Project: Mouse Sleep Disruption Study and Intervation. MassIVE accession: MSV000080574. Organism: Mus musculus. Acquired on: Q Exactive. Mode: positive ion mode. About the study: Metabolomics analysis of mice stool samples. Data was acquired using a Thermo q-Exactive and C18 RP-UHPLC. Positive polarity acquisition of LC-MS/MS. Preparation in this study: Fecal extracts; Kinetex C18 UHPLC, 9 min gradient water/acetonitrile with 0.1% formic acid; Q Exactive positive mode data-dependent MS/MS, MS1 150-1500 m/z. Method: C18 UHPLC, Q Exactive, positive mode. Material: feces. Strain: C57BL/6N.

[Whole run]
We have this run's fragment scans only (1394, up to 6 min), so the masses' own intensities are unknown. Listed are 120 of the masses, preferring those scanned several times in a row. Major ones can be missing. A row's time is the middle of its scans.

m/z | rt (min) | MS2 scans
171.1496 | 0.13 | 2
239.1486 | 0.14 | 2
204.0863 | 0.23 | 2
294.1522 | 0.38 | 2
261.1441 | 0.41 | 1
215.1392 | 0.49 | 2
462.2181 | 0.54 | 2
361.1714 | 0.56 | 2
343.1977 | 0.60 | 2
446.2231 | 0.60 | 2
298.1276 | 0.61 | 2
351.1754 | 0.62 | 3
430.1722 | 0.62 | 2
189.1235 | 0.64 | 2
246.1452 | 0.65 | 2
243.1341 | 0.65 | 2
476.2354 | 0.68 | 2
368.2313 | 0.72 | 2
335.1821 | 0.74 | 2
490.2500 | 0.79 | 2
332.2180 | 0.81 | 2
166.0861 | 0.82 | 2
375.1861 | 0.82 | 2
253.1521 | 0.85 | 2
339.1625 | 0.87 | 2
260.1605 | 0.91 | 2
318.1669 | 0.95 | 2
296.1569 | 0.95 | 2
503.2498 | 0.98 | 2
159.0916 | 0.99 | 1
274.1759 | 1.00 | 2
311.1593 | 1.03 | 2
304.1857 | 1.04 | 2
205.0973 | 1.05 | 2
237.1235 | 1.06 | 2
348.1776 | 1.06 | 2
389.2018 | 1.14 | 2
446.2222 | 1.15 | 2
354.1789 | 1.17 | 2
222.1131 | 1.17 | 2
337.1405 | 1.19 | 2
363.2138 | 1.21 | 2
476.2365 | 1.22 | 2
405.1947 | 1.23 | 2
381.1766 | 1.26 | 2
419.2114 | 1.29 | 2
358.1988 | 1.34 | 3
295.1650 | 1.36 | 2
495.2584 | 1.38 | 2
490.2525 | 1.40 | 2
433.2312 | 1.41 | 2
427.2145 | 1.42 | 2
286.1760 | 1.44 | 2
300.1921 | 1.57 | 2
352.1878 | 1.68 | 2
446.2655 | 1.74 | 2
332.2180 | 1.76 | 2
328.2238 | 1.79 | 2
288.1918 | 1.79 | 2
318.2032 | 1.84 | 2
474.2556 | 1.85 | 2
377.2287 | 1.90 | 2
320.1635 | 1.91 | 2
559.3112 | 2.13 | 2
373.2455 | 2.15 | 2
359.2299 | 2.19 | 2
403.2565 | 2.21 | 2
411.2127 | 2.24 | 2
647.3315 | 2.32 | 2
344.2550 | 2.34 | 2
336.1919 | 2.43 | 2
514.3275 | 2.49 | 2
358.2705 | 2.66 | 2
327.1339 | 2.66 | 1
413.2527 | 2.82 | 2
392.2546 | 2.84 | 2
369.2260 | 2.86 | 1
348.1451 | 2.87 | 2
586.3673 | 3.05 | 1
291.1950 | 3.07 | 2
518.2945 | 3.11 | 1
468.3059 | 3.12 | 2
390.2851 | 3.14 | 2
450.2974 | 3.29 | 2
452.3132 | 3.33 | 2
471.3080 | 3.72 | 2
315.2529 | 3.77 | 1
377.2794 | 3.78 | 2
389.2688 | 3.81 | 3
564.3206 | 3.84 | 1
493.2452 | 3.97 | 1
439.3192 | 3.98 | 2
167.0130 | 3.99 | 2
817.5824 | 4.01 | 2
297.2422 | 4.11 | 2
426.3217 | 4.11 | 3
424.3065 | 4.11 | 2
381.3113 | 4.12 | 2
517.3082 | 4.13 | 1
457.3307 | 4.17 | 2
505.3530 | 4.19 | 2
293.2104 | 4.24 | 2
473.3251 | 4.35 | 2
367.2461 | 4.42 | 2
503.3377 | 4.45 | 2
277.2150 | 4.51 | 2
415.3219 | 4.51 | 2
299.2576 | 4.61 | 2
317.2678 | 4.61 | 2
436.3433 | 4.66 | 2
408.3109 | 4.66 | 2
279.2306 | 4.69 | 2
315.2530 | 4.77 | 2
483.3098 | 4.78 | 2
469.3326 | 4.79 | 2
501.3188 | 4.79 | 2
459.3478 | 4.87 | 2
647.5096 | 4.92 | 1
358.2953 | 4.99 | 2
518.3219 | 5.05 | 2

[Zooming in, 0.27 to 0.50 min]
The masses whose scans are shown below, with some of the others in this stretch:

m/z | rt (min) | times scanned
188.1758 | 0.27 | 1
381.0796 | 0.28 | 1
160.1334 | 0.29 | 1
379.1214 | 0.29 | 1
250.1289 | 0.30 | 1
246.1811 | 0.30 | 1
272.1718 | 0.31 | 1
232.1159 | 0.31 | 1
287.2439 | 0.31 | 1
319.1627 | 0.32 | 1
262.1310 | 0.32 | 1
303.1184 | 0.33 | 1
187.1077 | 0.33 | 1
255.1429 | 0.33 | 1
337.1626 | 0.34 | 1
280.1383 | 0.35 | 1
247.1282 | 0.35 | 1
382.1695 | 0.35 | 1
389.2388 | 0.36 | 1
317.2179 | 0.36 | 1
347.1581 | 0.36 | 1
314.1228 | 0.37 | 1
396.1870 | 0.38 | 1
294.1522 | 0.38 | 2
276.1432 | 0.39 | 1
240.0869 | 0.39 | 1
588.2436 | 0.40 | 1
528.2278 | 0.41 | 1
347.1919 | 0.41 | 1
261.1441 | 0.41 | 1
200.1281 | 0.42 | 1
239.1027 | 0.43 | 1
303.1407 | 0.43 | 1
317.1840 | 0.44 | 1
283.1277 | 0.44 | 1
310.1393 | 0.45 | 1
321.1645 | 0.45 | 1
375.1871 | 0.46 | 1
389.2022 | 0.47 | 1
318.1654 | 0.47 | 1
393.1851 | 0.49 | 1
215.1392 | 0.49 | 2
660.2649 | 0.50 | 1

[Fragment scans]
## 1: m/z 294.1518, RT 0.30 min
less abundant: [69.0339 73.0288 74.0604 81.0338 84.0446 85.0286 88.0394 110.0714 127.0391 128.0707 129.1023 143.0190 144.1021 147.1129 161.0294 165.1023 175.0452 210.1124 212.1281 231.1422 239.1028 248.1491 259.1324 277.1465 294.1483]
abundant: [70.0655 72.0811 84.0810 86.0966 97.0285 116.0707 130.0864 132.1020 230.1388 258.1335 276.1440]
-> Small ions: 144.1021 C7H14NO2+, 130.0864 C6H12NO2+, 116.0707 C5H10NO2+, 97.0285 C5H5O2+, 88.0394 C3H6NO2+, 86.0966 C5H12N+, 85.0286 C4H5O2+, 84.0810 C5H10N+, 84.0446 C4H6NO+, 81.0338 C5H5O+, 74.0604 C3H8NO+, 73.0288 C3H5O2+, 72.0811 C4H10N+, 70.0655 C4H8N+, 69.0339 C4H5O+. Often a marker: 86.0966 (leucine or isoleucine immonium), 84.0810 (lysine or pipecolate immonium), 70.0655 (proline immonium); isomers are possible. No formula scored well. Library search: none.

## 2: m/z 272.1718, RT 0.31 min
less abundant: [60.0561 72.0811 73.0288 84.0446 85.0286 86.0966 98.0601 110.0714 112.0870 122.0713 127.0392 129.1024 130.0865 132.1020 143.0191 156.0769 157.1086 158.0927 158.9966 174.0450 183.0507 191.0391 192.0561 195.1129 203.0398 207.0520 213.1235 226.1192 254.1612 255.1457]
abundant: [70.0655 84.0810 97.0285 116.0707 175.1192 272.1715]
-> Likely formula C11H21N5O3 ([M+H]+, ion C11H22N5O3+). Estimated probability 0.95. Class: Carboxylic acids and derivatives.
Annotated peaks: m/z 70.0655 C4H8N+; m/z 72.0811 C4H10N+; m/z 73.0288 C3H5O2+; m/z 84.0446 C4H6NO+; m/z 84.0810 C5H10N+; m/z 85.0286 C4H5O2+; m/z 86.0966 C5H12N+; m/z 97.0285 C5H5O2+; m/z 98.0601 C5H8NO+; m/z 110.0714 C5H8N3+; m/z 112.0870 C5H10N3+; m/z 116.0707 C5H10NO2+; m/z 122.0713 C6H8N3+; m/z 127.0392 C6H7O3+; m/z 130.0865 C6H12NO2+; m/z 132.1020 C6H14NO2+; m/z 156.0769 C6H10N3O2+; m/z 157.1086 C6H13N4O+; m/z 158.0927 C6H12N3O2+; m/z 175.1192 C6H15N4O2+; m/z 195.1129 C10H15N2O2+; m/z 213.1235 C10H17N2O3+; m/z 226.1192 C10H16N3O3+; m/z 254.1612 C11H20N5O2+; m/z 255.1457 C11H19N4O3+; m/z 272.1715 C11H22N5O3+ precursor
Structure candidates for C11H21N5O3 [M+H]+, most likely first: NC(N)=NCCCC(N)C(=O)N1CCCC1C(=O)O (10%); Prolylarginine, N=C(N)NCCCC(NC(=O)C1CCCN1)C(=O)O (4%); something else (86%)

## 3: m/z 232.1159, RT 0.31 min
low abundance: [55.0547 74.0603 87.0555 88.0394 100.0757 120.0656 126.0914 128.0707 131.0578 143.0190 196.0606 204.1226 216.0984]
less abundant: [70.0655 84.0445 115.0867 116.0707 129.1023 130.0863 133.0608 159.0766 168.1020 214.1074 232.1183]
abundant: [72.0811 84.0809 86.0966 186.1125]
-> Small ions: 159.0766 C6H11N2O3+, 115.0867 C5H11N2O+, 86.0966 C5H12N+, 72.0811 C4H10N+, 70.0655 C4H8N+. Often a marker: 86.0966 (leucine or isoleucine immonium), 70.0655 (proline immonium); isomers are possible. Tentative formulas, best first: C14H18NS+, score 0.25. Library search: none.

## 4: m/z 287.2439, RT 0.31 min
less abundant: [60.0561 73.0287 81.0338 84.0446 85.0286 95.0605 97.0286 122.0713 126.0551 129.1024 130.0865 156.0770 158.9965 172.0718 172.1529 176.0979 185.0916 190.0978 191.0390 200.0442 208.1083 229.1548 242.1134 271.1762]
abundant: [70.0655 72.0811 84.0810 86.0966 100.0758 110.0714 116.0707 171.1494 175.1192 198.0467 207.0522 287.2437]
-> Ion formula probably C14H31N4O2+. Estimated probability 0.58.
Annotated peaks: m/z 70.0655 C4H8N+; m/z 72.0811 C4H10N+; m/z 73.0287 C3H5O2+; m/z 81.0338 C5H5O+; m/z 84.0446 C4H6NO+; m/z 84.0810 C5H10N+; m/z 85.0286 C4H5O2+; m/z 86.0966 C5H12N+; m/z 95.0605 C5H7N2+; m/z 97.0286 C5H5O2+; m/z 100.0758 C5H10NO+; m/z 110.0714 C5H8N3+; m/z 116.0707 C5H10NO2+; m/z 122.0713 C6H8N3+; m/z 126.0551 C6H8NO2+; m/z 130.0865 C6H12NO2+; m/z 156.0770 C6H10N3O2+; m/z 171.1494 C9H19N2O+; m/z 175.1192 C6H15N4O2+; m/z 287.2437 C14H31N4O2+ precursor
Structure candidates for C14H30N4O2 [M+H]+, most likely first: N1,N12-Diacetylspermine, CC(=O)NCCCNCCCCNCCCNC(C)=O (39%); upenazime, CC(=NO)C(C)(C)NCCCCNC(C)(C)C(C)=NO (3%); something else (58%)

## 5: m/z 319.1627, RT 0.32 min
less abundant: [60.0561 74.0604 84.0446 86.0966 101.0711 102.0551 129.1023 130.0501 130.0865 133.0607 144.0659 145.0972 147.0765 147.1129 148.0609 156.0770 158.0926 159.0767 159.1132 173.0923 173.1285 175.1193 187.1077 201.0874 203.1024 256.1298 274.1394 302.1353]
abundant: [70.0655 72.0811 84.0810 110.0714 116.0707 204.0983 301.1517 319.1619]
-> Likely formula C12H22N4O6 ([M+H]+, ion C12H23N4O6+). Estimated probability 0.71.
Annotated peaks: m/z 70.0655 C4H8N+; m/z 72.0811 C4H10N+; m/z 74.0604 C3H8NO+; m/z 84.0446 C4H6NO+; m/z 84.0810 C5H10N+; m/z 86.0966 C5H12N+; m/z 101.0711 C4H9N2O+; m/z 102.0551 C4H8NO2+; m/z 110.0714 C5H8N3+; m/z 116.0707 C5H10NO2+; m/z 130.0501 C5H8NO3+; m/z 130.0865 C6H12NO2+; m/z 133.0607 C4H9N2O3+; m/z 144.0659 C6H10NO3+; m/z 145.0972 C6H13N2O2+; m/z 147.0765 C5H11N2O3+; m/z 147.1129 C6H15N2O2+; m/z 148.0609 C5H10NO4+; m/z 156.0770 C6H10N3O2+; m/z 158.0926 C6H12N3O2+; m/z 159.0767 C6H11N2O3+; m/z 159.1132 C7H15N2O2+; m/z 173.0923 C7H13N2O3+; m/z 173.1285 C8H17N2O2+; m/z 175.1193 C6H15N4O2+; m/z 187.1077 C8H15N2O3+; m/z 201.0874 C8H13N2O4+; m/z 203.1024 C8H15N2O4+; m/z 204.0983 C7H14N3O4+; m/z 256.1298 C11H18N3O4+; m/z 274.1394 C11H20N3O5+; m/z 301.1517 C12H21N4O5+; m/z 302.1353 C12H20N3O6+; m/z 319.1619 C12H23N4O6+ precursor

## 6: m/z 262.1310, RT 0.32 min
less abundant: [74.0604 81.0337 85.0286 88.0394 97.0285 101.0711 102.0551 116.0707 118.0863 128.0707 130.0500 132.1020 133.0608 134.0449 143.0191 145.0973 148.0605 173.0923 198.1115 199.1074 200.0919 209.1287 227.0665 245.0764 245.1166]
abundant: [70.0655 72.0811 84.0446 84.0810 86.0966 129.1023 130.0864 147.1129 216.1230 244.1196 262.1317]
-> Losses from the precursor: H2O to 244.1196. Small ions: 147.1129 C6H15N2O2+, 145.0973 C6H13N2O2+, 130.0864 C6H12NO2+, 118.0863 C5H12NO2+, 116.0707 C5H10NO2+, 102.0551 C4H8NO2+, 101.0711 C4H9N2O+, 97.0285 C5H5O2+, 88.0394 C3H6NO2+, 86.0966 C5H12N+, 85.0286 C4H5O2+, 84.0810 C5H10N+, 84.0446 C4H6NO+, 81.0337 C5H5O+, 74.0604 C3H8NO+, 72.0811 C4H10N+, 70.0655 C4H8N+. Often a marker: 86.0966 (leucine or isoleucine immonium), 84.0810 (lysine or pipecolate immonium), 84.0446 (glutamate or glutamine fragment); isomers are possible. No formula scored well. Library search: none.

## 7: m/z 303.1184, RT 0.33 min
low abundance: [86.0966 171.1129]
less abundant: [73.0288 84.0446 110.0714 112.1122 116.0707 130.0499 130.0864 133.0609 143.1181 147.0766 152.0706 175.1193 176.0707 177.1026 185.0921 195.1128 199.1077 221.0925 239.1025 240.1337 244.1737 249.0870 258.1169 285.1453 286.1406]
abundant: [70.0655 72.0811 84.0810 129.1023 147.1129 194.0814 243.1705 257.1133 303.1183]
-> Likely formula C12H18N2O7 ([M+H]+, ion C12H19N2O7+). Estimated probability 0.83. Class: Carboxylic acids and derivatives.
Annotated peaks: m/z 70.0655 C4H8N+; m/z 72.0811 C4H10N+; m/z 73.0288 C3H5O2+; m/z 84.0446 C4H6NO+; m/z 84.0810 C5H10N+; m/z 86.0966 C5H12N+; m/z 112.1122 C7H14N+; m/z 116.0707 C5H10NO2+; m/z 130.0499 C5H8NO3+; m/z 130.0864 C6H12NO2+; m/z 133.0609 C4H9N2O3+; m/z 143.1181 C7H15N2O+; m/z 147.0766 C5H11N2O3+; m/z 147.1129 C6H15N2O2+; m/z 152.0706 C8H10NO2+; m/z 171.1129 C8H15N2O2+; m/z 176.0707 C10H10NO2+; m/z 177.1026 C10H13N2O+; m/z 185.0921 C8H13N2O3+; m/z 194.0814 C10H12NO3+; m/z 195.1128 C10H15N2O2+; m/z 199.1077 C9H15N2O3+; m/z 221.0925 C11H13N2O3+; m/z 239.1025 C11H15N2O4+; m/z 249.0870 C12H13N2O4+; m/z 257.1133 C11H17N2O5+; m/z 303.1183 C12H19N2O7+ precursor

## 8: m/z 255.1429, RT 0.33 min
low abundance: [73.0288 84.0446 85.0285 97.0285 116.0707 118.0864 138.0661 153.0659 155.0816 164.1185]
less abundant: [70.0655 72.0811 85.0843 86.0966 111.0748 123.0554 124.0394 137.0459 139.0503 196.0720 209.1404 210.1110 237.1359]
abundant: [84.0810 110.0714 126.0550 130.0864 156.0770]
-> Small ions: 86.0966 C5H12N+, 84.0810 C5H10N+, 72.0811 C4H10N+, 70.0655 C4H8N+. Often a marker: 84.0810 (lysine or pipecolate immonium); isomers are possible. Tentative formulas, best first: C9H20N4NaO3+, score 0.10. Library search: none.

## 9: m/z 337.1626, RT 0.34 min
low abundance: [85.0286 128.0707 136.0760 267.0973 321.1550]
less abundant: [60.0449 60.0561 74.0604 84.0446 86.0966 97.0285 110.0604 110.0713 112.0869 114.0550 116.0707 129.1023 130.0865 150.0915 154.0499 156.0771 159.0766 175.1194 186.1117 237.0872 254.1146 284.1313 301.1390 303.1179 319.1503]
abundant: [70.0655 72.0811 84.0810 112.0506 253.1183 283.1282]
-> Ion formula probably C13H25N2O8+. The call may need more than this one scan. Estimated probability 0.60.
Annotated peaks: m/z 60.0449 C2H6NO+; m/z 70.0655 C4H8N+; m/z 72.0811 C4H10N+; m/z 74.0604 C3H8NO+; m/z 84.0446 C4H6NO+; m/z 84.0810 C5H10N+; m/z 85.0286 C4H5O2+; m/z 86.0966 C5H12N+; m/z 97.0285 C5H5O2+; m/z 110.0604 C6H8NO+; m/z 116.0707 C5H10NO2+; m/z 128.0707 C6H10NO2+; m/z 130.0865 C6H12NO2+; m/z 136.0760 C8H10NO+; m/z 150.0915 C9H12NO+; m/z 154.0499 C7H8NO3+; m/z 159.0766 C6H11N2O3+; m/z 186.1117 C9H16NO3+; m/z 237.0872 C11H13N2O4+; m/z 253.1183 C12H17N2O4+; m/z 267.0973 C12H15N2O5+; m/z 283.1282 C13H19N2O5+; m/z 301.1390 C13H21N2O6+; m/z 303.1179 C12H19N2O7+; m/z 319.1503 C13H23N2O7+

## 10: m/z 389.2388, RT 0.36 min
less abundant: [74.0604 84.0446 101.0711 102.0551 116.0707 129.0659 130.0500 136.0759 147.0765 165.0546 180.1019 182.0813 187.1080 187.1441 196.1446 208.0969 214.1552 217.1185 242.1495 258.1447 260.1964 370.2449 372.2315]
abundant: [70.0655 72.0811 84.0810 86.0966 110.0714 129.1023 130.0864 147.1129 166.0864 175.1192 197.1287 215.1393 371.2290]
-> Tentatively glutamylleucyllysine, CC(C)CC(NC(=O)C(N)CCC(=O)O)C(=O)NC(CCCCN)C(=O)O or a related isomer (C17H32N4O6, [M+H]+). Estimated probability 0.52. Class: Polypeptides.
Annotated peaks: m/z 70.0655 C4H8N+; m/z 72.0811 C4H10N+; m/z 74.0604 C3H8NO+; m/z 84.0446 C4H6NO+; m/z 84.0810 C5H10N+; m/z 86.0966 C5H12N+; m/z 101.0711 C4H9N2O+; m/z 102.0551 C4H8NO2+; m/z 110.0714 C5H8N3+; m/z 116.0707 C5H10NO2+; m/z 129.0659 C5H9N2O2+; m/z 130.0500 C5H8NO3+; m/z 130.0864 C6H12NO2+; m/z 136.0759 C8H10NO+; m/z 147.0765 C5H11N2O3+; m/z 147.1129 C6H15N2O2+; m/z 165.0546 C9H9O3+; m/z 166.0864 C9H12NO2+; m/z 175.1192 C6H15N4O2+; m/z 180.1019 C10H14NO2+; m/z 182.0813 C9H12NO3+; m/z 187.1080 C8H15N2O3+; m/z 187.1441 C9H19N2O2+; m/z 196.1446 C10H18N3O+; m/z 197.1287 C10H17N2O2+; m/z 208.0969 C11H14NO3+; m/z 214.1552 C10H20N3O2+; m/z 215.1393 C10H19N2O3+; m/z 217.1185 C9H17N2O4+; m/z 242.1495 C11H20N3O3+; m/z 258.1447 C11H20N3O4+; m/z 260.1964 C12H26N3O3+; m/z 371.2290 C17H31N4O5+
Structure candidates for C17H32N4O6 [M+H]+, most likely first: glutamylleucyllysine, CC(C)CC(NC(=O)C(N)CCC(=O)O)C(=O)NC(CCCCN)C(=O)O (21%); leucylglutamyllysine, CC(C)CC(N)C(=O)NC(CCC(=O)O)C(=O)NC(CCCCN)C(=O)O (9%); glutamylisoleucyllysine, CCC(C)C(NC(=O)C(N)CCC(=O)O)C(=O)NC(CCCCN)C(=O)O (6%); IEK, CCC(C)C(N)C(=O)NC(CCC(=O)O)C(=O)NC(CCCCN)C(=O)O (4%); something else (60%)

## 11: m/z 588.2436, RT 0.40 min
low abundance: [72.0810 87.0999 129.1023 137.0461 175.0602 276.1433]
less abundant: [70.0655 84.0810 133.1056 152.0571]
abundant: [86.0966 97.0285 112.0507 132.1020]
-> Small ions: 132.1020 C6H14NO2+, 112.0507 C4H6N3O+, 97.0285 C5H5O2+, 86.0966 C5H12N+, 84.0810 C5H10N+, 70.0655 C4H8N+. Often a marker: 86.0966 (leucine or isoleucine immonium); isomers are possible. No formula scored well. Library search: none.

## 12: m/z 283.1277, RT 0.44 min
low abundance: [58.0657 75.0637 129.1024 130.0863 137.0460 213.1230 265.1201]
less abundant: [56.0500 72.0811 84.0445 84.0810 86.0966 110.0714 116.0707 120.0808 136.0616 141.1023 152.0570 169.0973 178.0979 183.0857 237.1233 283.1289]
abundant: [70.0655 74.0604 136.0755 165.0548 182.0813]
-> [M+H]+ of C13H18N2O5; probably Thr-Tyr, CC(O)C(N)C(=O)NC(Cc1ccc(O)cc1)C(=O)O or a near isomer. Estimated probability 0.74. Class: Carboxylic acids and derivatives.
Annotated peaks: m/z 56.0500 C3H6N+; m/z 70.0655 C4H8N+; m/z 72.0811 C4H10N+; m/z 74.0604 C3H8NO+; m/z 84.0445 C4H6NO+; m/z 84.0810 C5H10N+; m/z 86.0966 C5H12N+; m/z 116.0707 C5H10NO2+; m/z 130.0863 C6H12NO2+; m/z 136.0616 C4H10NO4+; m/z 136.0755 C8H10NO+; m/z 141.1023 C7H13N2O+; m/z 165.0548 C9H9O3+; m/z 169.0973 C8H13N2O2+; m/z 182.0813 C9H12NO3+; m/z 237.1233 C12H17N2O3+; m/z 283.1289 C13H19N2O5+ precursor

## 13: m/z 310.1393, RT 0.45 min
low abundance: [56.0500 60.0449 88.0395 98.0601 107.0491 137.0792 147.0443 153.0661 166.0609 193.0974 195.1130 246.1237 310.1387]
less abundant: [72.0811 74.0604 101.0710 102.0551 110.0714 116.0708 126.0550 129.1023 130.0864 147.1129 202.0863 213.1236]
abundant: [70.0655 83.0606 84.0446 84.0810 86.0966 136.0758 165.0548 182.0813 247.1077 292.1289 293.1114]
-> Tentatively Gln-Tyr, NC(=O)CCC(N)C(=O)NC(Cc1ccc(O)cc1)C(=O)O or a related isomer (C14H19N3O5, [M+H]+). Estimated probability 0.69. Class: Carboxylic acids and derivatives.
Annotated peaks: m/z 60.0449 C2H6NO+; m/z 70.0655 C4H8N+; m/z 72.0811 C4H10N+; m/z 74.0604 C3H8NO+; m/z 83.0606 C4H7N2+; m/z 84.0446 C4H6NO+; m/z 84.0810 C5H10N+; m/z 86.0966 C5H12N+; m/z 98.0601 C5H8NO+; m/z 101.0710 C4H9N2O+; m/z 102.0551 C4H8NO2+; m/z 107.0491 C7H7O+; m/z 110.0714 C5H8N3+; m/z 116.0708 C5H10NO2+; m/z 126.0550 C6H8NO2+; m/z 130.0864 C6H12NO2+; m/z 136.0758 C8H10NO+; m/z 147.1129 C6H15N2O2+; m/z 153.0661 C7H9N2O2+; m/z 165.0548 C9H9O3+; m/z 182.0813 C9H12NO3+; m/z 202.0863 C12H12NO2+; m/z 213.1236 C10H17N2O3+; m/z 246.1237 C13H16N3O2+; m/z 247.1077 C13H15N2O3+; m/z 292.1289 C14H18N3O4+; m/z 310.1387 C14H20N3O5+ precursor

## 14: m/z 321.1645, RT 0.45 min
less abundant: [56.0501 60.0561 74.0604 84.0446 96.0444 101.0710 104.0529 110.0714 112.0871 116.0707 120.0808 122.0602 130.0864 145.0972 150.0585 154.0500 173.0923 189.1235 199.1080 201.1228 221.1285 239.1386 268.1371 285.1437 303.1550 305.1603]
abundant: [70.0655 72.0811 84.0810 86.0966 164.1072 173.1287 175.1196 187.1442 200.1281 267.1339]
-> Likely formula C13H24N2O7 ([M+H]+, ion C13H25N2O7+). A better scan would help confirm this. Estimated probability 0.83.
Annotated peaks: m/z 56.0501 C3H6N+; m/z 70.0655 C4H8N+; m/z 72.0811 C4H10N+; m/z 74.0604 C3H8NO+; m/z 84.0446 C4H6NO+; m/z 84.0810 C5H10N+; m/z 86.0966 C5H12N+; m/z 96.0444 C5H6NO+; m/z 101.0710 C4H9N2O+; m/z 116.0707 C5H10NO2+; m/z 122.0602 C7H8NO+; m/z 130.0864 C6H12NO2+; m/z 145.0972 C6H13N2O2+; m/z 154.0500 C7H8NO3+; m/z 164.1072 C10H14NO+; m/z 173.0923 C7H13N2O3+; m/z 173.1287 C8H17N2O2+; m/z 187.1442 C9H19N2O2+; m/z 189.1235 C8H17N2O3+; m/z 199.1080 C9H15N2O3+; m/z 200.1281 C10H18NO3+; m/z 201.1228 C9H17N2O3+; m/z 221.1285 C12H17N2O2+; m/z 239.1386 C12H19N2O3+; m/z 267.1339 C13H19N2O4+; m/z 285.1437 C13H21N2O5+; m/z 303.1550 C13H23N2O6+

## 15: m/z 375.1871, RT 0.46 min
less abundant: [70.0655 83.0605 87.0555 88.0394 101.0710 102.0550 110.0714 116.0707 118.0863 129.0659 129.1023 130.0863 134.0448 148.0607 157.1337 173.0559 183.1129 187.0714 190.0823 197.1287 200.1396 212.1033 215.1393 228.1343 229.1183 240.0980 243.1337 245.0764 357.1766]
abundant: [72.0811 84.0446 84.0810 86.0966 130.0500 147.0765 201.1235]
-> Tentatively Leu-Asp-Gln, CC(C)CC(N)C(=O)NC(CC(=O)O)C(=O)NC(CCC(N)=O)C(=O)O or a related isomer (C15H26N4O7, [M+H]+). Estimated probability 0.52. Class: Polypeptides.
Annotated peaks: m/z 70.0655 C4H8N+; m/z 72.0811 C4H10N+; m/z 83.0605 C4H7N2+; m/z 84.0446 C4H6NO+; m/z 84.0810 C5H10N+; m/z 86.0966 C5H12N+; m/z 87.0555 C3H7N2O+; m/z 88.0394 C3H6NO2+; m/z 101.0710 C4H9N2O+; m/z 102.0550 C4H8NO2+; m/z 110.0714 C5H8N3+; m/z 116.0707 C5H10NO2+; m/z 118.0863 C5H12NO2+; m/z 129.0659 C5H9N2O2+; m/z 130.0500 C5H8NO3+; m/z 130.0863 C6H12NO2+; m/z 134.0448 C4H8NO4+; m/z 147.0765 C5H11N2O3+; m/z 148.0607 C5H10NO4+; m/z 157.1337 C8H17N2O+; m/z 173.0559 C6H9N2O4+; m/z 183.1129 C9H15N2O2+; m/z 187.0714 C7H11N2O4+; m/z 190.0823 C6H12N3O4+; m/z 197.1287 C10H17N2O2+; m/z 200.1396 C9H18N3O2+; m/z 201.1235 C9H17N2O3+; m/z 212.1033 C9H14N3O3+; m/z 215.1393 C10H19N2O3+; m/z 228.1343 C10H18N3O3+; m/z 229.1183 C10H17N2O4+; m/z 240.0980 C10H14N3O4+; m/z 243.1337 C11H19N2O4+; m/z 245.0764 C9H13N2O6+; m/z 357.1766 C15H25N4O6+
Structure candidates for C15H26N4O7 [M+H]+, most likely first: Leu-Asp-Gln, CC(C)CC(N)C(=O)NC(CC(=O)O)C(=O)NC(CCC(N)=O)C(=O)O (16%); something else (84%)

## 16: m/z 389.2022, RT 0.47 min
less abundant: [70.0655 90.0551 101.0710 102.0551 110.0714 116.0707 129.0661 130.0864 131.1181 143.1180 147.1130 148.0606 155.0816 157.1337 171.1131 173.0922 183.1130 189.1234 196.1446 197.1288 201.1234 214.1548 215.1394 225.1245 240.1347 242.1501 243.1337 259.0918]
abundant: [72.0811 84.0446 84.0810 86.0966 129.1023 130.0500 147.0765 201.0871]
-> Tentatively Gln-Leu-Glu, CC(C)CC(NC(=O)C(N)CCC(N)=O)C(=O)NC(CCC(=O)O)C(=O)O or a related isomer (C16H28N4O7, [M+H]+). A better scan would help confirm this. Estimated probability 0.51.
Annotated peaks: m/z 70.0655 C4H8N+; m/z 72.0811 C4H10N+; m/z 84.0446 C4H6NO+; m/z 84.0810 C5H10N+; m/z 86.0966 C5H12N+; m/z 90.0551 C3H8NO2+; m/z 101.0710 C4H9N2O+; m/z 102.0551 C4H8NO2+; m/z 110.0714 C5H8N3+; m/z 116.0707 C5H10NO2+; m/z 129.0661 C5H9N2O2+; m/z 130.0500 C5H8NO3+; m/z 130.0864 C6H12NO2+; m/z 131.1181 C6H15N2O+; m/z 143.1180 C7H15N2O+; m/z 147.0765 C5H11N2O3+; m/z 147.1130 C6H15N2O2+; m/z 148.0606 C5H10NO4+; m/z 155.0816 C7H11N2O2+; m/z 157.1337 C8H17N2O+; m/z 171.1131 C8H15N2O2+; m/z 173.0922 C7H13N2O3+; m/z 183.1130 C9H15N2O2+; m/z 189.1234 C8H17N2O3+; m/z 196.1446 C10H18N3O+; m/z 197.1288 C10H17N2O2+; m/z 201.0871 C8H13N2O4+; m/z 201.1234 C9H17N2O3+; m/z 214.1548 C10H20N3O2+; m/z 215.1394 C10H19N2O3+; m/z 225.1245 C11H17N2O3+; m/z 240.1347 C11H18N3O3+; m/z 242.1501 C11H20N3O3+; m/z 243.1337 C11H19N2O4+; m/z 259.0918 C10H15N2O6+
Structure candidates for C16H28N4O7 [M+H]+, most likely first: Gln-Leu-Glu, CC(C)CC(NC(=O)C(N)CCC(N)=O)C(=O)NC(CCC(=O)O)C(=O)O (33%); Gln-Ile-Glu, CCC(C)C(NC(=O)C(N)CCC(N)=O)C(=O)NC(CCC(=O)O)C(=O)O (3%); something else (64%)

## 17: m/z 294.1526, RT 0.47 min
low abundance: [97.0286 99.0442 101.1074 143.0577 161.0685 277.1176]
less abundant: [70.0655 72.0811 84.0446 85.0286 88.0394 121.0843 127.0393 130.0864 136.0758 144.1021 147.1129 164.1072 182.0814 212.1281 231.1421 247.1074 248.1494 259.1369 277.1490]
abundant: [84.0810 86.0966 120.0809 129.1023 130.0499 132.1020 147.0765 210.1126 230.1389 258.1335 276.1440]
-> Small ions: 164.1072 C10H14NO+, 147.1129 C6H15N2O2+, 147.0765 C5H11N2O3+, 144.1021 C7H14NO2+, 130.0864 C6H12NO2+, 88.0394 C3H6NO2+, 86.0966 C5H12N+, 85.0286 C4H5O2+, 84.0810 C5H10N+, 84.0446 C4H6NO+, 72.0811 C4H10N+, 70.0655 C4H8N+. Often a marker: 86.0966 (leucine or isoleucine immonium), 84.0810 (lysine or pipecolate immonium); isomers are possible. No formula scored well. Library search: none.

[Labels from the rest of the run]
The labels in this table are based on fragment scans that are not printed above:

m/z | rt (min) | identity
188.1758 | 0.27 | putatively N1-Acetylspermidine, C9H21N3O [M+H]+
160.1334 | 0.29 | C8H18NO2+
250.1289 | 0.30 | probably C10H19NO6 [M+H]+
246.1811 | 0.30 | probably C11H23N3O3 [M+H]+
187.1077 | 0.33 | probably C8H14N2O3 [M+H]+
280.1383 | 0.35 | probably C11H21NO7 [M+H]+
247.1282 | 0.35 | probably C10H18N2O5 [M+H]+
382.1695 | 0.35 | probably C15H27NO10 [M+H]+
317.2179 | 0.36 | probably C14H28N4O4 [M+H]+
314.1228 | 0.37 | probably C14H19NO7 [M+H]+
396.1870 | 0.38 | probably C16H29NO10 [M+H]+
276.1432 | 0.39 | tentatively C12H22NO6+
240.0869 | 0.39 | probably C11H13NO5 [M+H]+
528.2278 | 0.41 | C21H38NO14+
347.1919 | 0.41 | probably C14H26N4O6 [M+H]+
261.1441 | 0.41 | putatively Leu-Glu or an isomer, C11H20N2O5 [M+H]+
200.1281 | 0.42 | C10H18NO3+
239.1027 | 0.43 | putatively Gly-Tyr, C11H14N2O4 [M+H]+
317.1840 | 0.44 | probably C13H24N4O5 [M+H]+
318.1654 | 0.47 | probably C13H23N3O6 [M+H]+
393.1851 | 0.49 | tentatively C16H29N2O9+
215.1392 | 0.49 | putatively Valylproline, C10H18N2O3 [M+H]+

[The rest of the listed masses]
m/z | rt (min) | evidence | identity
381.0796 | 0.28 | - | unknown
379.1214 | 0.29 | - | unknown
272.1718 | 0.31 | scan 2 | probably C11H21N5O3 [M+H]+
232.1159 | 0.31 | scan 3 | unknown
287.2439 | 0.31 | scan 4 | tentatively C14H31N4O2+
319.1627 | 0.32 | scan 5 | probably C12H22N4O6 [M+H]+
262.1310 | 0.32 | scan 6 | unknown
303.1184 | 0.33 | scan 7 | probably C12H18N2O7 [M+H]+
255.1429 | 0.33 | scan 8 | unknown
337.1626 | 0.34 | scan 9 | tentatively C13H25N2O8+
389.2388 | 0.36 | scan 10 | tentatively glutamylleucyllysine or an isomer, C17H32N4O6 [M+H]+
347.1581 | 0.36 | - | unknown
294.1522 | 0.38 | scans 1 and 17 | unknown
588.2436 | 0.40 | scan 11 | unknown
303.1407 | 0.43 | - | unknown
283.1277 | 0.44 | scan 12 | likely Thr-Tyr or an isomer, C13H18N2O5 [M+H]+
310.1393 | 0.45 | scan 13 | tentatively Gln-Tyr or an isomer, C14H19N3O5 [M+H]+
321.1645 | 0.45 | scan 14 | probably C13H24N2O7 [M+H]+
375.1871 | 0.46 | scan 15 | tentatively Leu-Asp-Gln or an isomer, C15H26N4O7 [M+H]+
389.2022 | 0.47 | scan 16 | tentatively Gln-Leu-Glu or an isomer, C16H28N4O7 [M+H]+
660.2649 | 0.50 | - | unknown